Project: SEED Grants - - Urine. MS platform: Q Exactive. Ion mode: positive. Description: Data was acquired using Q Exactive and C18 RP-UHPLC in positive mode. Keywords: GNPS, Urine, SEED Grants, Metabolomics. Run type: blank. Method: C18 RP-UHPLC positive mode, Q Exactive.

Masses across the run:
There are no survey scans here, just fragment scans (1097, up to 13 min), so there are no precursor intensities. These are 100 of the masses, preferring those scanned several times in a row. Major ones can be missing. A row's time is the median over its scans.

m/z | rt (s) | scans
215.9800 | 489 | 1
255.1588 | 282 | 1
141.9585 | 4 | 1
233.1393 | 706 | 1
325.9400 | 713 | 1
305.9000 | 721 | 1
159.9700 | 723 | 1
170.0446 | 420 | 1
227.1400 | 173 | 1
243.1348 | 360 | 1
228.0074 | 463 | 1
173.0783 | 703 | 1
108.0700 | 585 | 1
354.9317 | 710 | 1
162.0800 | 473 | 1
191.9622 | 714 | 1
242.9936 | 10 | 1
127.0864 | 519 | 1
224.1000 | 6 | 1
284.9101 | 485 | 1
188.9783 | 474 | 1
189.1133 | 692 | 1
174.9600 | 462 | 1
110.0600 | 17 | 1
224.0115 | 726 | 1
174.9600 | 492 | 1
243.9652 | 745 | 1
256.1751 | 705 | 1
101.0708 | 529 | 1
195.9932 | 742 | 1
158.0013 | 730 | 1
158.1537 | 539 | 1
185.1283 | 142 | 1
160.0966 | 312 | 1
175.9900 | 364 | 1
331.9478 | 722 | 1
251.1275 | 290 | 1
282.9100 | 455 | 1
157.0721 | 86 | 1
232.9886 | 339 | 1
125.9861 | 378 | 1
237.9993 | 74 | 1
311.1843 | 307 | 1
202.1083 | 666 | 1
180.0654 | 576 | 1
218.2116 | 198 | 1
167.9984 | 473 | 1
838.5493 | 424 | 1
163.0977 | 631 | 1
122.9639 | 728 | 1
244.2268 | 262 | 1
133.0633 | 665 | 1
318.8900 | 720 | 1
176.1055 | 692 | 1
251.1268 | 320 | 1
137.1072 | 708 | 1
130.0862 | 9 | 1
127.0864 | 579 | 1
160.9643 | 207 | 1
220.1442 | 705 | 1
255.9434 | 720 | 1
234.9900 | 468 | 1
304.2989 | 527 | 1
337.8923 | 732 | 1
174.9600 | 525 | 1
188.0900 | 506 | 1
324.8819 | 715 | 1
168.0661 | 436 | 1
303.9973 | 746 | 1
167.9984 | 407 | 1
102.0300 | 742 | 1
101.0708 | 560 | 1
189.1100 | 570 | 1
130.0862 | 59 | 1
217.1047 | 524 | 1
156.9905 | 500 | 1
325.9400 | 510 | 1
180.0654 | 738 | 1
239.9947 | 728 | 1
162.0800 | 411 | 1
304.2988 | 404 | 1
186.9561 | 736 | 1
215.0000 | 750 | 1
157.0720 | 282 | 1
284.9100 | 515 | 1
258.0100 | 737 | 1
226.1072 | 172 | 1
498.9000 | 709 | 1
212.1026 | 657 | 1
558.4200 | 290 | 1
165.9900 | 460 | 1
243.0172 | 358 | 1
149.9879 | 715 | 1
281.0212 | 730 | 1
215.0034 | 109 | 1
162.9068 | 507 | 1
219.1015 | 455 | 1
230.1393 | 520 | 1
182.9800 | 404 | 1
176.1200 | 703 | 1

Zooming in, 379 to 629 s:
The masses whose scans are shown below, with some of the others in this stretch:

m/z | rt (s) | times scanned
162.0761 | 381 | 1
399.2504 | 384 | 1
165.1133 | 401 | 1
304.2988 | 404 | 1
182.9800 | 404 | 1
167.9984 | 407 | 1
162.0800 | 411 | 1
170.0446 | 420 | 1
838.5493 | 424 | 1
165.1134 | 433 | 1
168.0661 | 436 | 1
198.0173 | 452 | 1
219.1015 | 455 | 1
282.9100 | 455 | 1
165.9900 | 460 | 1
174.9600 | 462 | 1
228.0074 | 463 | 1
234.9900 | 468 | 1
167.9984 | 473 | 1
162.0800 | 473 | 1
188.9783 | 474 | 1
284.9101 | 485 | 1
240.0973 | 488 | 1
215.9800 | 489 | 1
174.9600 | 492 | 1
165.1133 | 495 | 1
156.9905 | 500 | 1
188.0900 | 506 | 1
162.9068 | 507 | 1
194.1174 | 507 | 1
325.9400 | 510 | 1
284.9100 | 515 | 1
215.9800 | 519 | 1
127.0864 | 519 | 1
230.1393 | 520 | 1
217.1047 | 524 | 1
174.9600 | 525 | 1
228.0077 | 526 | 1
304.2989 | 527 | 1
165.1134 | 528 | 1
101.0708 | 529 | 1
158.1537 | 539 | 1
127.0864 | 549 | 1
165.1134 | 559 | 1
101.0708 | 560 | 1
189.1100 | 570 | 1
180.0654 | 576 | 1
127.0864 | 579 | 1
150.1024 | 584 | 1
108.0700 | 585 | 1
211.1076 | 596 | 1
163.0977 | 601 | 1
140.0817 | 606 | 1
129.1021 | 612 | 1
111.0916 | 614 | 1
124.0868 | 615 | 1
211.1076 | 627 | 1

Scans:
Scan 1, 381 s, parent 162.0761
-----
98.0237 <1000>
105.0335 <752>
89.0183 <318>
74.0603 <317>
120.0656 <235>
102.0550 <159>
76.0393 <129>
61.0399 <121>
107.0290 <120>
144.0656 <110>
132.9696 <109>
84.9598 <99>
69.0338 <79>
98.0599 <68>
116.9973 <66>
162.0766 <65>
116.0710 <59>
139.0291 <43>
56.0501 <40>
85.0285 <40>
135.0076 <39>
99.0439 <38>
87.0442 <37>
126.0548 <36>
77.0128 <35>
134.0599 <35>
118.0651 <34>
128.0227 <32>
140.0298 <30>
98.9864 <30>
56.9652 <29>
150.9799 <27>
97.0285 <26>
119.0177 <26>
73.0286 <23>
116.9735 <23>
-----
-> Likely formula C6H11NO4 ([M+H]+, ion C6H12NO4+). Estimated probability 0.97.
Structure candidates for C6H11NO4 [M+H]+, most likely first:
  N-acetyl-threonine, CC(=O)NC(C(=O)O)C(C)O, p=0.06
  3-hydroxybutyroyl glycine, CC(O)CC(=O)NCC(=O)O, p=0.04
  other, p=0.90
Peak assignments:
  56.0501 C3H6N+ (loss of C3H6O4)
  69.0338 C4H5O+ (loss of C2H7NO3)
  74.0603 C3H8NO+ (loss of C3H4O3)
  76.0393 C2H6NO2+ (loss of C4H6O2)
  85.0285 C4H5O2+ (loss of C2H7NO2)
  98.0237 C4H4NO2+
  98.0599 C5H8NO+ (loss of CH2O2 + H2O)
  102.0550 C4H8NO2+ (loss of C2H4O2)
  116.0710 C5H10NO2+ (loss of CH2O2)
  120.0656 C4H10NO3+ (loss of C2H2O)
  144.0656 C6H10NO3+ (loss of H2O)
  162.0766 C6H12NO4+ (precursor)

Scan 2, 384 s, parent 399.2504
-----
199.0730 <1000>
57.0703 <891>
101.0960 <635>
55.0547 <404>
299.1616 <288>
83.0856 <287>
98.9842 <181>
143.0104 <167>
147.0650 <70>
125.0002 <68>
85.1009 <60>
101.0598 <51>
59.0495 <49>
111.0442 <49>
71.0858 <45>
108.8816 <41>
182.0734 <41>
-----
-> Best structure, with high confidence: Tri(butoxyethyl)phosphate, CCCCOCCOP(=O)(OCCOCCCC)OCCOCCCC (C18H39O7P, [M+H]+). Estimated probability 0.97. Class: Organic phosphoric acids and derivatives.
Structure candidates for C18H39O7P [M+H]+, most likely first:
  Tri(butoxyethyl)phosphate, CCCCOCCOP(=O)(OCCOCCCC)OCCOCCCC, p=0.97
  other, p=0.03
Peak assignments:
  55.0547 C4H7+
  57.0703 C4H9+
  59.0495 C3H7O+
  71.0858 C5H11+
  83.0856 C6H11+
  85.1009 C6H13+
  98.9842 H4O4P+
  101.0598 C5H9O2+
  101.0960 C6H13O+
  111.0442 C6H7O2+
  125.0002 C2H6O4P+
  143.0104 C2H8O5P+
  147.0650 C6H11O4+
  199.0730 C6H16O5P+
  299.1616 C12H28O6P+ (loss of C6H12O)

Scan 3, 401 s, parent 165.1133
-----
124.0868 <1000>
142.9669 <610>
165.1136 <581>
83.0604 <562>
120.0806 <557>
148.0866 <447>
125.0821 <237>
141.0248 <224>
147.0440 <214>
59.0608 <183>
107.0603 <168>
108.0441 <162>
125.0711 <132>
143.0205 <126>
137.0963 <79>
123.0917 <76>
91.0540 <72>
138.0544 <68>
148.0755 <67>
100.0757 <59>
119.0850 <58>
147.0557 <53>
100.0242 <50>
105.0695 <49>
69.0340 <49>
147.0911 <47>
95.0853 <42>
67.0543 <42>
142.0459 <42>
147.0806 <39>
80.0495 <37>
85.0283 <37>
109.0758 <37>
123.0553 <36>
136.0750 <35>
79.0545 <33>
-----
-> The ion is C8H13N4+. Estimated probability 0.94.
Peak assignments:
  59.0608 C2H7N2+ (loss of C6H6N2)
  67.0543 C5H7+ (loss of C3H6N4)
  83.0604 C4H7N2+ (loss of C4H6N2)
  107.0603 C6H7N2+ (loss of C2H6N2)
  123.0917 C7H11N2+ (loss of CH2N2)
  124.0868 C6H10N3+ (loss of C2H3N)
  125.0821 C5H9N4+ (loss of C3H4)
  148.0866 C8H10N3+ (loss of NH3)
  165.1136 C8H13N4+ (precursor)

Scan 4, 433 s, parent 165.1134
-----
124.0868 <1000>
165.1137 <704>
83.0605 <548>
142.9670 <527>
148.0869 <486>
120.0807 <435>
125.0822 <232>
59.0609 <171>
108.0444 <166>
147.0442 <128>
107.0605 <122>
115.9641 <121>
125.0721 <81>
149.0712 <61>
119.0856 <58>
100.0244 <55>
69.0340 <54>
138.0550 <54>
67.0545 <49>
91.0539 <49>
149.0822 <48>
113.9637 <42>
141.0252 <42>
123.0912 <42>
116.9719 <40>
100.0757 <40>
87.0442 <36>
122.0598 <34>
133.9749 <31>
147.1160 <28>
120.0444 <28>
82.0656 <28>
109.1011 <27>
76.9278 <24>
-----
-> The ion is C8H13N4+. Estimated probability 1.00.
Peak assignments:
  59.0609 C2H7N2+ (loss of C6H6N2)
  67.0545 C5H7+ (loss of C3H6N4)
  83.0605 C4H7N2+ (loss of C4H6N2)
  107.0605 C6H7N2+ (loss of C2H6N2)
  123.0912 C7H11N2+ (loss of CH2N2)
  124.0868 C6H10N3+ (loss of C2H3N)
  125.0822 C5H9N4+ (loss of C3H4)
  148.0869 C8H10N3+ (loss of NH3)
  149.0822 C7H9N4+ (loss of CH4)
  165.1137 C8H13N4+ (precursor)

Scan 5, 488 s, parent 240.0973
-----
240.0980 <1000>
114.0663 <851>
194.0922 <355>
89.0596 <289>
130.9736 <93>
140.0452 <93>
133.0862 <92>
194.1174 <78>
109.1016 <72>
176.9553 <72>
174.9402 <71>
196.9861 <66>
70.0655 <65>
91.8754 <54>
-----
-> Ion formula probably C10H14N3O4+. Estimated probability 0.85.
Peak assignments:
  70.0655 C4H8N+ (loss of C6H6N2O4)
  89.0596 C4H9O2+ (loss of C6H5N3O2)
  109.1016 C8H13+ (loss of C2HN3O4)
  114.0663 C4H8N3O+ (loss of C6H6O3)
  140.0452 C5H6N3O2+ (loss of C5H8O2)
  194.0922 C9H12N3O2+ (loss of CH2O2)
  240.0980 C10H14N3O4+ (precursor)

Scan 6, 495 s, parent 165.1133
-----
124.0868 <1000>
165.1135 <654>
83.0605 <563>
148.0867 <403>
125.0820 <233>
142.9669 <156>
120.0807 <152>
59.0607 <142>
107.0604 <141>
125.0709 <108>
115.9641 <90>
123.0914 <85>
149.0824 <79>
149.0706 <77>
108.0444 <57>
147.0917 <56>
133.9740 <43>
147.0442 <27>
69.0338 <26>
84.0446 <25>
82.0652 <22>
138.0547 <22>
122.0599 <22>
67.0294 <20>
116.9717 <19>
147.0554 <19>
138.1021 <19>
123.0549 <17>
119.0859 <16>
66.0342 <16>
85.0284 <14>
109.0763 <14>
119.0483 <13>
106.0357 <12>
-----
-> The ion is C8H13N4+. Estimated probability 1.00.
Peak assignments:
  59.0607 C2H7N2+ (loss of C6H6N2)
  83.0605 C4H7N2+ (loss of C4H6N2)
  107.0604 C6H7N2+ (loss of C2H6N2)
  123.0914 C7H11N2+ (loss of CH2N2)
  124.0868 C6H10N3+ (loss of C2H3N)
  125.0820 C5H9N4+ (loss of C3H4)
  148.0867 C8H10N3+ (loss of NH3)
  149.0824 C7H9N4+ (loss of CH4)
  165.1135 C8H13N4+ (precursor)

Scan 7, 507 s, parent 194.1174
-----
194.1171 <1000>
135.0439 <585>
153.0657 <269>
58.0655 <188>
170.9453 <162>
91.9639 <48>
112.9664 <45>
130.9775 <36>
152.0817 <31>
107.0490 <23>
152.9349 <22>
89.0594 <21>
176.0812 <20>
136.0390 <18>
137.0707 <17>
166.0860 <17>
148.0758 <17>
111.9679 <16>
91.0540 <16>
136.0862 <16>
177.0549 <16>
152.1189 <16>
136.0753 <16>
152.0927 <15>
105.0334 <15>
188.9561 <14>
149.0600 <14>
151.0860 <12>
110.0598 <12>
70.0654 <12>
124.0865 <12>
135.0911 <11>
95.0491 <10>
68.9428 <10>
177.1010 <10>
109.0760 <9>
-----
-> The ion is C11H16NO2+. Estimated probability 0.96.
Peak assignments:
  58.0655 C3H8N+ (loss of C8H8O2)
  135.0439 C8H7O2+ (loss of C3H9N)
  194.1171 C11H16NO2+ (precursor)

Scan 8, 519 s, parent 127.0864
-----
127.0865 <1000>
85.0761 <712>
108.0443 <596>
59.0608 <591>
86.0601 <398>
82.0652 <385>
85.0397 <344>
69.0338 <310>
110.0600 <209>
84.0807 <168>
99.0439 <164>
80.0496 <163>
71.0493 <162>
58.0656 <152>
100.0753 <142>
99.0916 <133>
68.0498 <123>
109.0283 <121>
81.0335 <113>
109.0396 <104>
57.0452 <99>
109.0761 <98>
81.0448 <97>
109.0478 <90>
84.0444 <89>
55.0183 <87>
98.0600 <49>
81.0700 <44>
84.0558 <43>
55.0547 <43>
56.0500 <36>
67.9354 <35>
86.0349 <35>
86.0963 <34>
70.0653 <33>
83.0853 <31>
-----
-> The ion is C6H11N2O+. Estimated probability 0.99.
Peak assignments:
  55.0183 C3H3O+ (loss of C3H8N2)
  55.0547 C4H7+ (loss of C2H4N2O)
  56.0500 C3H6N+ (loss of C3H5NO)
  57.0452 C2H5N2+ (loss of C4H6O)
  58.0656 C3H8N+ (loss of C3H3NO)
  59.0608 C2H7N2+ (loss of C4H4O)
  68.0498 C4H6N+ (loss of C2H5NO)
  69.0338 C4H5O+ (loss of C2H6N2)
  70.0653 C4H8N+ (loss of C2H3NO)
  71.0493 C4H7O+ (loss of C2H4N2)
  80.0496 C5H6N+ (loss of CH5NO)
  81.0335 C5H5O+ (loss of CH6N2)
  81.0448 C4H5N2+ (loss of C2H6O)
  82.0652 C5H8N+ (loss of CH3NO)
  84.0444 C4H6NO+ (loss of C2H5N)
  84.0807 C5H10N+ (loss of HNCO)
  85.0397 C3H5N2O+ (loss of C3H6)
  85.0761 C4H9N2+ (loss of C2H2O)
  86.0601 C4H8NO+ (loss of C2H3N)
  98.0600 C5H8NO+ (loss of CH3N)
  99.0916 C5H11N2+ (loss of CO)
  100.0753 C5H10NO+ (loss of HCN)
  109.0761 C6H9N2+ (loss of H2O)
  110.0600 C6H8NO+ (loss of NH3)
  127.0865 C6H11N2O+ (precursor)

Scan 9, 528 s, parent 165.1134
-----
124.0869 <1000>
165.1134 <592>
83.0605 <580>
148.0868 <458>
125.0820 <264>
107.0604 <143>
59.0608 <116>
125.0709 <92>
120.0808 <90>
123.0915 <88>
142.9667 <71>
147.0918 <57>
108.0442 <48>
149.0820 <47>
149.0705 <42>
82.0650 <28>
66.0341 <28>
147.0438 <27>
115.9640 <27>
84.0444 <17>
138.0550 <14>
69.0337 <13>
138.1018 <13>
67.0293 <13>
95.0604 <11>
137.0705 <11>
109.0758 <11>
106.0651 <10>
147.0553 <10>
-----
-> The ion is C8H13N4+. Estimated probability 1.00.
Peak assignments:
  59.0608 C2H7N2+ (loss of C6H6N2)
  83.0605 C4H7N2+ (loss of C4H6N2)
  107.0604 C6H7N2+ (loss of C2H6N2)
  123.0915 C7H11N2+ (loss of CH2N2)
  124.0869 C6H10N3+ (loss of C2H3N)
  125.0820 C5H9N4+ (loss of C3H4)
  148.0868 C8H10N3+ (loss of NH3)
  149.0820 C7H9N4+ (loss of CH4)
  165.1134 C8H13N4+ (precursor)

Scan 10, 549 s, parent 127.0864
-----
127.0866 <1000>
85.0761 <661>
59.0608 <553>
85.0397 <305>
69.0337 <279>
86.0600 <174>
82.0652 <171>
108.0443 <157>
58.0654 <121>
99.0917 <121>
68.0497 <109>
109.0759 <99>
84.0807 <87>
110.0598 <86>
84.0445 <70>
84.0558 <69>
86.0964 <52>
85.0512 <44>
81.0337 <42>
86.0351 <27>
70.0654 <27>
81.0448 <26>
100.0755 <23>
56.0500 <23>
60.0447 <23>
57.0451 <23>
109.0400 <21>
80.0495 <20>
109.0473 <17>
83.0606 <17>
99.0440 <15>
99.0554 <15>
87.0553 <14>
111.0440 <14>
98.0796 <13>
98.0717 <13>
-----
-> The ion is C6H11N2O+. Estimated probability 1.00.
Peak assignments:
  58.0654 C3H8N+ (loss of C3H3NO)
  59.0608 C2H7N2+ (loss of C4H4O)
  68.0497 C4H6N+ (loss of C2H5NO)
  69.0337 C4H5O+ (loss of C2H6N2)
  70.0654 C4H8N+ (loss of C2H3NO)
  81.0337 C5H5O+ (loss of CH6N2)
  82.0652 C5H8N+ (loss of CH3NO)
  84.0445 C4H6NO+ (loss of C2H5N)
  84.0807 C5H10N+ (loss of HNCO)
  85.0397 C3H5N2O+ (loss of C3H6)
  85.0761 C4H9N2+ (loss of C2H2O)
  86.0600 C4H8NO+ (loss of C2H3N)
  99.0917 C5H11N2+ (loss of CO)
  109.0759 C6H9N2+ (loss of H2O)
  110.0598 C6H8NO+ (loss of NH3)
  127.0866 C6H11N2O+ (precursor)

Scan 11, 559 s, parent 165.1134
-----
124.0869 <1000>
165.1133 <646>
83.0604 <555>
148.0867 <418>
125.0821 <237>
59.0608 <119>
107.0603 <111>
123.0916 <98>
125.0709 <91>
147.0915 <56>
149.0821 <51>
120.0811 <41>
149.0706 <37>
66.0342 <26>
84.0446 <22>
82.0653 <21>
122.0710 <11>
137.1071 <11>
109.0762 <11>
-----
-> The ion is C8H13N4+. Estimated probability 1.00.
Peak assignments:
  59.0608 C2H7N2+ (loss of C6H6N2)
  83.0604 C4H7N2+ (loss of C4H6N2)
  107.0603 C6H7N2+ (loss of C2H6N2)
  123.0916 C7H11N2+ (loss of CH2N2)
  124.0869 C6H10N3+ (loss of C2H3N)
  125.0821 C5H9N4+ (loss of C3H4)
  148.0867 C8H10N3+ (loss of NH3)
  149.0821 C7H9N4+ (loss of CH4)
  165.1133 C8H13N4+ (precursor)

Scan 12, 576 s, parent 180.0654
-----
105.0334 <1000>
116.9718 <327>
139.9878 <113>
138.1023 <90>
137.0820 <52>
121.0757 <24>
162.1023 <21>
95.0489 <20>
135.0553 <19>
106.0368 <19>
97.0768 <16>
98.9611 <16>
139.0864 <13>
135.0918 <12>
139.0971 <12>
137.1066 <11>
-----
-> The ion is C9H10NO3+. Estimated probability 1.00. Class: Benzene and substituted derivatives.
Peak assignments:
  105.0334 C7H5O+ (loss of C2H5NO2)

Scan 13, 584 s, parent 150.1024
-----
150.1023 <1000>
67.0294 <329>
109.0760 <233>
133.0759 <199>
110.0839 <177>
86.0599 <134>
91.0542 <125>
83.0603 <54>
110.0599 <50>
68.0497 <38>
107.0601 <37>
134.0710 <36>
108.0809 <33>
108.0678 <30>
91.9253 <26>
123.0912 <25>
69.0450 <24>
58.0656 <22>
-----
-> The ion is C8H12N3+. Estimated probability 0.99.
Peak assignments:
  58.0656 C3H8N+ (loss of C5H4N2)
  67.0294 C3H3N2+ (loss of C5H9N)
  68.0497 C4H6N+ (loss of C4H6N2)
  69.0450 C3H5N2+ (loss of C5H7N)
  83.0603 C4H7N2+ (loss of C4H5N)
  91.0542 C7H7+ (loss of CH5N3)
  107.0601 C6H7N2+ (loss of C2H5N)
  108.0809 C7H10N+ (loss of CH2N2)
  109.0760 C6H9N2+ (loss of C2H3N)
  123.0912 C7H11N2+ (loss of HCN)
  133.0759 C8H9N2+ (loss of NH3)
  134.0710 C7H8N3+ (loss of CH4)
  150.1023 C8H12N3+ (precursor)

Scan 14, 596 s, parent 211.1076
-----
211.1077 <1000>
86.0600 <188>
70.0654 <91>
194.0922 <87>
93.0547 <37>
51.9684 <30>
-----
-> Likely formula C10H14N2O3 ([M+H]+, ion C10H15N2O3+). Estimated probability 0.97. Class: Carboxylic acids and derivatives.
Structure candidates for C10H14N2O3 [M+H]+, most likely first:
  Cyclic-Pro-hyp, O=C1C2CC(O)CN2C(=O)C2CCCN12, p=0.43
  Pelopurin A, O=C1C2CCCN2C(=O)C2(O)CCCN12, p=0.05
  other, p=0.52
Peak assignments:
  70.0654 C4H8N+ (loss of C6H7NO3)
  86.0600 C4H8NO+ (loss of C6H7NO2)
  93.0547 C3H9O3+ (loss of C7H6N2)
  211.1077 C10H15N2O3+ (precursor)

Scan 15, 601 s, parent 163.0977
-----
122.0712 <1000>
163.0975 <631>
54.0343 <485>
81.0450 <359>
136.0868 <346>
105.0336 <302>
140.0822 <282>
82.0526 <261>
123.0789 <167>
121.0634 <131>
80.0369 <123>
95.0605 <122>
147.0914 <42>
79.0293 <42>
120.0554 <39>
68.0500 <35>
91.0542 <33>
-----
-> The ion is C8H11N4+. Estimated probability 1.00.
Peak assignments:
  54.0343 C3H4N+ (loss of C5H7N3)
  79.0293 C4H3N2+ (loss of C4H8N2)
  80.0369 C4H4N2+•
  81.0450 C4H5N2+ (loss of C4H6N2)
  95.0605 C5H7N2+ (loss of C3H4N2)
  121.0634 C6H7N3+•
  122.0712 C6H8N3+ (loss of C2H3N)
  123.0789 C6H9N3+•
  136.0868 C7H10N3+ (loss of HCN)
  163.0975 C8H11N4+ (precursor)

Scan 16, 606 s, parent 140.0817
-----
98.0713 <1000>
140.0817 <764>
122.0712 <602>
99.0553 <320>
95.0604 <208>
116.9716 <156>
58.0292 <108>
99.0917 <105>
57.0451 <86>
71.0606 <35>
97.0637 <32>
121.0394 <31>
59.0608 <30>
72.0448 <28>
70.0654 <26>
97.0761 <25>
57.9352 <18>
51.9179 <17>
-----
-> The ion is C6H10N3O+. Estimated probability 1.00. Class: Organonitrogen compounds.
Peak assignments:
  57.0451 C2H5N2+ (loss of C4H5NO)
  58.0292 C2H4NO+ (loss of C4H6N2)
  95.0604 C5H7N2+ (loss of CH3NO)
  98.0713 C4H8N3+ (loss of C2H2O)
  99.0553 C4H7N2O+ (loss of C2H3N)
  122.0712 C6H8N3+ (loss of H2O)
  140.0817 C6H10N3O+ (precursor)

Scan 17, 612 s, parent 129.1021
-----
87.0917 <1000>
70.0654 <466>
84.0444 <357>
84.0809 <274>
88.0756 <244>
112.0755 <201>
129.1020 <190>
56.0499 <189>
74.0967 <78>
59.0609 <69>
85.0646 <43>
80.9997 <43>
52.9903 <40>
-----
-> The ion is C6H13N2O+. Estimated probability 1.00.
Peak assignments:
  56.0499 C3H6N+ (loss of C3H7NO)
  59.0609 C2H7N2+ (loss of C4H6O)
  70.0654 C4H8N+ (loss of C2H5NO)
  74.0967 C4H12N+ (loss of C2HNO)
  84.0444 C4H6NO+ (loss of C2H7N)
  84.0809 C5H10N+ (loss of CH3NO)
  85.0646 C5H9O+ (loss of CH4N2)
  87.0917 C4H11N2+ (loss of C2H2O)
  88.0756 C4H10NO+ (loss of C2H3N)
  112.0755 C6H10NO+ (loss of NH3)
  129.1020 C6H13N2O+ (precursor)

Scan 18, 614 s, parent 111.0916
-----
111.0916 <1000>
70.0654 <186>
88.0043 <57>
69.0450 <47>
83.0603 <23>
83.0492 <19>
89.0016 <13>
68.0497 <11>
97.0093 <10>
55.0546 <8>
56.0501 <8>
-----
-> The ion is C6H11N2+. Estimated probability 1.00.
Peak assignments:
  55.0546 C4H7+ (loss of C2H4N2)
  56.0501 C3H6N+ (loss of C3H5N)
  68.0497 C4H6N+ (loss of C2H5N)
  69.0450 C3H5N2+ (loss of C3H6)
  70.0654 C4H8N+ (loss of C2H3N)
  83.0603 C4H7N2+ (loss of C2H4)
  111.0916 C6H11N2+ (precursor)

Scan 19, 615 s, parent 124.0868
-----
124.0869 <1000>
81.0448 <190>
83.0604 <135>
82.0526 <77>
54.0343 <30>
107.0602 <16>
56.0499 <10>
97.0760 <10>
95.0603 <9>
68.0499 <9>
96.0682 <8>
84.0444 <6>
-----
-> The ion is C6H10N3+. Estimated probability 1.00.
Peak assignments:
  54.0343 C3H4N+ (loss of C3H6N2)
  56.0499 C3H6N+ (loss of C3H4N2)
  68.0499 C4H6N+ (loss of C2H4N2)
  81.0448 C4H5N2+ (loss of C2H5N)
  83.0604 C4H7N2+ (loss of C2H3N)
  95.0603 C5H7N2+ (loss of CH3N)
  97.0760 C5H9N2+ (loss of HCN)
  107.0602 C6H7N2+ (loss of NH3)
  124.0869 C6H10N3+ (precursor)

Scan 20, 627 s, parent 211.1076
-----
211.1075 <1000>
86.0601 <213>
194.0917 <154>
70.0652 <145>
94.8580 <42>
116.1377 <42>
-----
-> Likely formula C10H14N2O3 ([M+H]+, ion C10H15N2O3+). Estimated probability 0.98. Class: Carboxylic acids and derivatives.
Structure candidates for C10H14N2O3 [M+H]+, most likely first:
  Cyclic-Pro-hyp, O=C1C2CC(O)CN2C(=O)C2CCCN12, p=0.43
  Pelopurin A, O=C1C2CCCN2C(=O)C2(O)CCCN12, p=0.05
  other, p=0.52
Peak assignments:
  70.0652 C4H8N+ (loss of C6H7NO3)
  86.0601 C4H8NO+ (loss of C6H7NO2)
  211.1075 C10H15N2O3+ (precursor)

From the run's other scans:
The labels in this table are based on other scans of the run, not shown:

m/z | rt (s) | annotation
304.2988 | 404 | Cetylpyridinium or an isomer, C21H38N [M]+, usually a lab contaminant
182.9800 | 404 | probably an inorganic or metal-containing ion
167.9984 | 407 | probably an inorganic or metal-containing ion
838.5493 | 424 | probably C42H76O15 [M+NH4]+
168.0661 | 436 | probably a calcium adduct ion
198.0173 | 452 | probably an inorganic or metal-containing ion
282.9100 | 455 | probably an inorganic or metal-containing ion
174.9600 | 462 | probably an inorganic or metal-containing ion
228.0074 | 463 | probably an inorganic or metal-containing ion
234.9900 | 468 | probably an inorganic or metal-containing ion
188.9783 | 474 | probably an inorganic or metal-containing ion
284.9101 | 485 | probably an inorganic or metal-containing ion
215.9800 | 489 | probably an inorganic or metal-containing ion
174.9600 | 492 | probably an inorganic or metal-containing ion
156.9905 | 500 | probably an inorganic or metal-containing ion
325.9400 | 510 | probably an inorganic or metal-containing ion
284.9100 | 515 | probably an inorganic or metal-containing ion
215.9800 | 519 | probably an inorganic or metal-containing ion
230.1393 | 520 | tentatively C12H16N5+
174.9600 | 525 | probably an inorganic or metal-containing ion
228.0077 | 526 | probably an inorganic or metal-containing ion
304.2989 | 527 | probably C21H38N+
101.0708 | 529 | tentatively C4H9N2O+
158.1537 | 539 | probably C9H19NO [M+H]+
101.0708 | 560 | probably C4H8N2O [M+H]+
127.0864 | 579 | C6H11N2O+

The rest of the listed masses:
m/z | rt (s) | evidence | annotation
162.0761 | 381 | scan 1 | probably C6H11NO4 [M+H]+
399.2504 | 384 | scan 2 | Tri(butoxyethyl)phosphate, C18H39O7P [M+H]+, usually a lab contaminant
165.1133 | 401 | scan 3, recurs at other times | C8H13N4+ (perhaps background, or a peak's tail)
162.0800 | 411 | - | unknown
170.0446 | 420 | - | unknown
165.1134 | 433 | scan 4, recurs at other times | C8H13N4+ (perhaps background, or a peak's tail)
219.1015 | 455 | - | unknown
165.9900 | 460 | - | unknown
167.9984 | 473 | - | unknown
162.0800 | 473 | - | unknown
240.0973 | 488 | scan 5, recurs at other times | tentatively C10H14N3O4+ (perhaps background, or a peak's tail)
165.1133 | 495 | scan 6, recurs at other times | C8H13N4+ (perhaps background, or a peak's tail)
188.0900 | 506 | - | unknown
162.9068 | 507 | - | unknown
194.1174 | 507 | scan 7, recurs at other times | C11H16NO2+ (perhaps background, or a peak's tail)
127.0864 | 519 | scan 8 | C6H11N2O+
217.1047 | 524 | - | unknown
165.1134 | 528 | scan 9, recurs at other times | C8H13N4+ (perhaps background, or a peak's tail)
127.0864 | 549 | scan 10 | C6H11N2O+
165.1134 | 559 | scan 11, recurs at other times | C8H13N4+ (perhaps background, or a peak's tail)
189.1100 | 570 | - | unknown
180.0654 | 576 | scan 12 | C9H10NO3+
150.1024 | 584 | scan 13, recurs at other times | C8H12N3+ (perhaps background, or a peak's tail)
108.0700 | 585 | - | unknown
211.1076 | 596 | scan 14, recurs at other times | probably C10H14N2O3 [M+H]+ (perhaps background, or a peak's tail)
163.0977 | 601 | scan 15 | C8H11N4+
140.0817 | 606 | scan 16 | C6H10N3O+
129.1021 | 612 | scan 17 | C6H13N2O+
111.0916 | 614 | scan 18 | C6H11N2+
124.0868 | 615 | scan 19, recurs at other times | C6H10N3+ (perhaps background, or a peak's tail)
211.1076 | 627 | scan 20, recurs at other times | probably C10H14N2O3 [M+H]+ (perhaps background, or a peak's tail)